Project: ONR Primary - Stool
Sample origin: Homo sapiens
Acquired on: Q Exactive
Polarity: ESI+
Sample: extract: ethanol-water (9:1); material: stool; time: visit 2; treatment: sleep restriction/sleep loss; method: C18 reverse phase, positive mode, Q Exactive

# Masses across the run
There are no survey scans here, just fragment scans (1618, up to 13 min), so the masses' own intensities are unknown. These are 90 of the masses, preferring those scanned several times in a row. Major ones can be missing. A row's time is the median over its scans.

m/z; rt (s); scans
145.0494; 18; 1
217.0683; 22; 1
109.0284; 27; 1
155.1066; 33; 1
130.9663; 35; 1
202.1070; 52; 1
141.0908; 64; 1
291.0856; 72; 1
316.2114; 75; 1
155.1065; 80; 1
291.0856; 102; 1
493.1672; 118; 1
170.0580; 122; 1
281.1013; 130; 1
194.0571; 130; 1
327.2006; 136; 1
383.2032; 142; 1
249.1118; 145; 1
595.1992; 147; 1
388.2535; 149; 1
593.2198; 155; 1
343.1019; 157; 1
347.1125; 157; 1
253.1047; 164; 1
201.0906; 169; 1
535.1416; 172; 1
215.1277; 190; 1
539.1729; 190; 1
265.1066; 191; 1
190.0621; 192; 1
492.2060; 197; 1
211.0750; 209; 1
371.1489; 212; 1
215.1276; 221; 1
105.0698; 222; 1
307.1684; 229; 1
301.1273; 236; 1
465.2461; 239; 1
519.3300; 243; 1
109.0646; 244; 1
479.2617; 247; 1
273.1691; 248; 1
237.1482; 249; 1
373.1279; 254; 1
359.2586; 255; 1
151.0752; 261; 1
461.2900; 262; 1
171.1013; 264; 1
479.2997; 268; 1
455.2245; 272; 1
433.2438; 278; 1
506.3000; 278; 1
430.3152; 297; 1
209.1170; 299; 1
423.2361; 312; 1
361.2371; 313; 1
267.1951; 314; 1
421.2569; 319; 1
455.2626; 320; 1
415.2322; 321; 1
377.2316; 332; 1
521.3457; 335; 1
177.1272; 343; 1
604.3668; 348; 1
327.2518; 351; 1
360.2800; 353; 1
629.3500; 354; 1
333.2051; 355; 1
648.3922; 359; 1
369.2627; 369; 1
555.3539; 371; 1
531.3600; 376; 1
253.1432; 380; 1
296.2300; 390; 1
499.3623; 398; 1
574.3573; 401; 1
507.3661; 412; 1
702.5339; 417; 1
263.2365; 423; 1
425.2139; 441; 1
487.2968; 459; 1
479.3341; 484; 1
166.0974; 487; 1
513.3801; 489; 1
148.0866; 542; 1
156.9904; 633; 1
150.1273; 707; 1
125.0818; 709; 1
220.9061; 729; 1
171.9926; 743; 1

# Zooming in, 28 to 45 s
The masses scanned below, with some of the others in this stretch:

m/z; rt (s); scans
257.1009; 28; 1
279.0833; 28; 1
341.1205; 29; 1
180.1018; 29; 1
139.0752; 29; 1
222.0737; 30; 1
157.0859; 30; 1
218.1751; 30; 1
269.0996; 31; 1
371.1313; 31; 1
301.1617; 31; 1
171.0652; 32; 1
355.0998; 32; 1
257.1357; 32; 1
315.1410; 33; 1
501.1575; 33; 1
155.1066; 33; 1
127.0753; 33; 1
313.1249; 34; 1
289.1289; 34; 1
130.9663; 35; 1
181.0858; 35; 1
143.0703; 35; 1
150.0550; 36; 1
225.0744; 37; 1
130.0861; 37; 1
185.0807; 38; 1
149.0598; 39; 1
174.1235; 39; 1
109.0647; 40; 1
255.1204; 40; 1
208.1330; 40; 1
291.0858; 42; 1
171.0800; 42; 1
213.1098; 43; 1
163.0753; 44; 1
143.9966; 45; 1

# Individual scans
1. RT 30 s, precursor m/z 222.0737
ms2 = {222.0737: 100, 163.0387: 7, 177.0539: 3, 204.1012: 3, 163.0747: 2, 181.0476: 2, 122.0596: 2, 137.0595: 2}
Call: Tentative composition C9H13NNaO4+. This ion alone may not settle the call. Confidence 0.66.

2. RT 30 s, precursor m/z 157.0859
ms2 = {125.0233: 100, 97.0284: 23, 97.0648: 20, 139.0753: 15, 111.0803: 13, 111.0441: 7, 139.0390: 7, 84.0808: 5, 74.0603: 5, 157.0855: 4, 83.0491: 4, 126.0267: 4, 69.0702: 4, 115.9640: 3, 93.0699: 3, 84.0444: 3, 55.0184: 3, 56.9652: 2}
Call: Precursor loses H2O to 139.0753, CH2O2 to 111.0803, C2H4O2 to 97.0648. Assigned product ions: 139.0753 C8H11O2+, 97.0648 C6H9O+, 97.0284 C5H5O2+. Ion C8H13O3+, likely [M+H]+ of C8H12O3; structure open. Much of the strong signal is not assigned to this ion.

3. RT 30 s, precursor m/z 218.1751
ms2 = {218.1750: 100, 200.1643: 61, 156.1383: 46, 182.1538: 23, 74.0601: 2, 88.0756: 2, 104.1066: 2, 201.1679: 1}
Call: Ion C11H24NO3+, likely [M+H]+ of C11H23NO3; structure open. Confidence 0.98.

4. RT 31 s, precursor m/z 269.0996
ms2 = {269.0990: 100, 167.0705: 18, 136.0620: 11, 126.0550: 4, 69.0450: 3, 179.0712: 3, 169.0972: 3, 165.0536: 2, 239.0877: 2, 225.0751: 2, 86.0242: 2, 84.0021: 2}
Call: By mass alone: 136.0620 C5H6N5+, 126.0550 C6H8NO2+, 69.0450 C3H5N2+. Often a marker: 136.0620 (protonated adenine); isomers are possible.

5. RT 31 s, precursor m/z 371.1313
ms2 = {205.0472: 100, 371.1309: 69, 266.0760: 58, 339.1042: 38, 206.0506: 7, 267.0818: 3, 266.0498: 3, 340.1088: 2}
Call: Ranked ion formulas (unconfirmed): C15H24NaO9+, score 0.20.

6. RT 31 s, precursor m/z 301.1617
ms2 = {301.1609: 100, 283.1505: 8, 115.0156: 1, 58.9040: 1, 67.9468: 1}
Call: Composition C13H26NaO6+; not identified further. Confidence 0.93.

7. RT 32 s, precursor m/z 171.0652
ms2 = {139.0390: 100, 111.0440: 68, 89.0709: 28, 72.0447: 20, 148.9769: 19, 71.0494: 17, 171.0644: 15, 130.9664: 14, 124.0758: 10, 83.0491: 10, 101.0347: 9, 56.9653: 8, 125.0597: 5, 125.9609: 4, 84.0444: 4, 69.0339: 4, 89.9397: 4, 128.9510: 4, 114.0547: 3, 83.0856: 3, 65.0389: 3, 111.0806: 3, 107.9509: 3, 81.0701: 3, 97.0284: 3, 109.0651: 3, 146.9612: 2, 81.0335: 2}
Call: Ion C8H11O4+, likely [M+H]+ of C8H10O4; structure open. Confidence 0.97.

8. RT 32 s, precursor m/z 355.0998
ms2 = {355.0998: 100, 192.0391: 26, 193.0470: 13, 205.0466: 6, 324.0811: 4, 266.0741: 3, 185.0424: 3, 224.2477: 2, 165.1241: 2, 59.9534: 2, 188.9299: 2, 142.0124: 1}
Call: Precursor loses C6H10O5 to 193.0470. [M+Na]+ of C14H20O9; a weak lead is Leonuriside A, COc1cc(O)cc(OC)c1OC1OC(CO)C(O)C(O)C1O or something close to it. Confidence 0.52. Class: Organooxygen compounds.
Ranked candidates for C14H20O9 [M+Na]+: Leonuriside A, COc1cc(O)cc(OC)c1OC1OC(CO)C(O)C(O)C1O: 0.32; Koaburaside, COc1cc(OC2OC(CO)C(O)C(O)C2O)cc(OC)c1O: 0.16; none of these: 0.52

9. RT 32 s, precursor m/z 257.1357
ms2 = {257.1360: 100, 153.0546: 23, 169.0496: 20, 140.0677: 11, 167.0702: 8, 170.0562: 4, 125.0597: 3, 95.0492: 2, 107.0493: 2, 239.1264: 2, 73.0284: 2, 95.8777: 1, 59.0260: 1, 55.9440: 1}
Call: By mass alone: 170.0562 C6H8N3O3+, 73.0284 C3H5O2+.

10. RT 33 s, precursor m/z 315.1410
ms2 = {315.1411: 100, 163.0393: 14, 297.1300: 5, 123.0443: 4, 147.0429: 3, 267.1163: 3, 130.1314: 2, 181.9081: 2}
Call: Precursor loses H2O to 297.1300. By mass alone: 123.0443 C7H7O2+. Ranked ion formulas (unconfirmed): C13H24NaO7+, score 0.66. Top candidate: [M+Na]+ of C13H24O7.

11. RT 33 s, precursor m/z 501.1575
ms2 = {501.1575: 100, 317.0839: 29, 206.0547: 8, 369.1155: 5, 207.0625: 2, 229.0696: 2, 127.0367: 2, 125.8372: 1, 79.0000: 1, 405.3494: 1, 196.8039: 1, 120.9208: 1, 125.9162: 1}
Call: Assigned ions: 369.1155 C15H22NaO9+, 317.0839 C11H18NaO9+, 229.0696 C10H13O6+, 207.0625 C9H12NaO4+, 127.0367 C4H8NaO3+. Ion C20H30NaO13+, likely [M+Na]+ of C20H30O13; structure open. Confidence 0.94. Class: Organooxygen compounds.

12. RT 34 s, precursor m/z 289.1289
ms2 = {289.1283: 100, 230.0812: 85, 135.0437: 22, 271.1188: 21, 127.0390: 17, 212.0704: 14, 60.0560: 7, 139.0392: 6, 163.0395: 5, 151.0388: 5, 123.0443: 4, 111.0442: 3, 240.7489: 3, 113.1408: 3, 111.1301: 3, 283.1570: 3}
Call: Peaks explained: 271.1188 C14H15N4O2+, 230.0812 C13H12NO3+, 135.0437 C8H7O2+, 127.0390 C6H7O3+. Ion C14H17N4O3+, likely [M+H]+ of C14H16N4O3; structure open. Confidence 0.75.

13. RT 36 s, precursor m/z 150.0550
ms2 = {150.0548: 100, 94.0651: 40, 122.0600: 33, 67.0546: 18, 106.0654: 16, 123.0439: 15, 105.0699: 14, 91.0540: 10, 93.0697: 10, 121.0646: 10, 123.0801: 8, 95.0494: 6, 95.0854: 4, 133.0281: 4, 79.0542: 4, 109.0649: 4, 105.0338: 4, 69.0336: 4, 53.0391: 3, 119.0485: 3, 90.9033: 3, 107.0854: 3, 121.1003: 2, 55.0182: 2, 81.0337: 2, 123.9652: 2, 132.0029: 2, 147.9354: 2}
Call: Composition C8H8NO2+; not identified further. Confidence 1.00.
Ranked candidates for C8H9NO3 [M+H-H2O]+: Pyridoxal, Cc1ncc(CO)c(C=O)c1O: 0.10; 4-Methyl-3-hydroxyanthranilic acid, Cc1ccc(C(=O)O)c(N)c1O: 0.04; none of these: 0.86

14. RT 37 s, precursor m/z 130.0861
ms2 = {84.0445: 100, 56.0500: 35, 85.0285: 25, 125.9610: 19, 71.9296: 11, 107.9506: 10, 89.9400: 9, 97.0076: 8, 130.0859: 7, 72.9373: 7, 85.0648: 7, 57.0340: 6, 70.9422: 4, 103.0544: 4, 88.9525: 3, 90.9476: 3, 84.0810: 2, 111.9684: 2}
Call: Assigned ions: 85.0648 C5H9O+, 85.0285 C4H5O2+, 84.0445 C4H6NO+, 57.0340 C3H5O+, 56.0500 C3H6N+. Composition C6H12NO2+; not identified further. Confidence 0.99.

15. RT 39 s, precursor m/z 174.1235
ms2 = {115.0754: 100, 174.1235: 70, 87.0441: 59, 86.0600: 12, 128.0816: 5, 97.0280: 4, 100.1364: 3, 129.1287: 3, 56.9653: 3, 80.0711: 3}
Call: Ion C7H16N3O2+, likely [M+H]+ of C7H15N3O2; structure open. Confidence 0.98.
Ranked candidates for C7H15N3O2 [M+H]+: ethyl 4-(diaminomethylideneamino)butanoate, CCOC(=O)CCCNC(=N)N (in silico): 0.17; none of these: 0.83

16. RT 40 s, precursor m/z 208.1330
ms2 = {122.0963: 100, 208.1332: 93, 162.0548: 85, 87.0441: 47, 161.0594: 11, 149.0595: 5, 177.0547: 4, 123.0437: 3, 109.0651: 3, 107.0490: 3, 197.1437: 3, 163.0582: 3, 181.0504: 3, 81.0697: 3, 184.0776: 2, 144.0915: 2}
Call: Composition C12H18NO2+; not identified further. Confidence 0.99.
Ranked candidates for C12H18NO2 [M]+: 4-(2,4,6-trimethylpyridin-1-ium-1-yl)butanoic acid, Cc1cc(C)[n+](CCCC(=O)O)c(C)c1: 0.24; none of these: 0.76

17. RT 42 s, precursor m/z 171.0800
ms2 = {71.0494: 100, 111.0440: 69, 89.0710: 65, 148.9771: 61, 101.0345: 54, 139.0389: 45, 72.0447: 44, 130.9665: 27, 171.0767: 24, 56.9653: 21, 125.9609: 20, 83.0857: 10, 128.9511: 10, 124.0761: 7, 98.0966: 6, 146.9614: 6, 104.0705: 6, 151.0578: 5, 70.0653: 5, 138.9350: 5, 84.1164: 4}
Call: By mass alone: 98.0966 C6H12N+, 83.0857 C6H11+, 71.0494 C4H7O+.

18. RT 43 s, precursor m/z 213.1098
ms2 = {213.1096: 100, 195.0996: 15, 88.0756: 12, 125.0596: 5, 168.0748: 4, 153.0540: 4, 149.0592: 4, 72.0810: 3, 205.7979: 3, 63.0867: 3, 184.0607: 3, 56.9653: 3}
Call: Precursor loses H2O to 195.0996. By mass alone: 88.0756 C4H10NO+, 72.0810 C4H10N+.

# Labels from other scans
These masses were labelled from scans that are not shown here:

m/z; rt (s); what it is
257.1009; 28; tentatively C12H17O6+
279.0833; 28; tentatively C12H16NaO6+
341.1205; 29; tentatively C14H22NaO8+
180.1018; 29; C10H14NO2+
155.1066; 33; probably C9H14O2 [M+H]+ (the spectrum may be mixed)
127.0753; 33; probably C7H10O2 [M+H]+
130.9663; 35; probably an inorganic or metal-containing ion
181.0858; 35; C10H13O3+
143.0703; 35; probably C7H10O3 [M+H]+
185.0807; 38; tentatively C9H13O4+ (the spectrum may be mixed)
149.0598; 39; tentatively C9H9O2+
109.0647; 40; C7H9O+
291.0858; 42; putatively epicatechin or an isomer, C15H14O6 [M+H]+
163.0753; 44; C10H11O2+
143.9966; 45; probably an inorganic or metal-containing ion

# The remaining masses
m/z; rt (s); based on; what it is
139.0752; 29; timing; probably [M+H-H2O]+ of the molecule that gives 157.0859 (C8H12O3)
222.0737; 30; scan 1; tentatively C9H13NNaO4+
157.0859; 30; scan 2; probably C8H12O3 [M+H]+ (the spectrum may be mixed)
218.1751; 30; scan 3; probably C11H23NO3 [M+H]+
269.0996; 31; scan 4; unlabelled
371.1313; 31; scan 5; unlabelled
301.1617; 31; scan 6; C13H26NaO6+
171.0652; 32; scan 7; probably C8H10O4 [M+H]+
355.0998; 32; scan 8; tentatively Leonuriside A or an isomer, C14H20O9 [M+Na]+
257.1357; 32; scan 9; unlabelled
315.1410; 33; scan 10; unlabelled
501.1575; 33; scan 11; probably C20H30O13 [M+Na]+
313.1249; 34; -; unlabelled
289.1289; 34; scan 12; probably C14H16N4O3 [M+H]+
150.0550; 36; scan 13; C8H8NO2+
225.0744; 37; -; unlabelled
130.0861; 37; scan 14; C6H12NO2+
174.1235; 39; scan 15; probably C7H15N3O2 [M+H]+
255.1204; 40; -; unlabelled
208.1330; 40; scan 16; C12H18NO2+
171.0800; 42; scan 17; unlabelled
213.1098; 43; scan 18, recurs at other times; unlabelled (perhaps background, or a peak's tail)

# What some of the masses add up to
- At 30 s, 2 masses probably come from one molecule, C8H12O3: 157.0859 [M+H]+ and 139.0752 [M+H-H2O]+.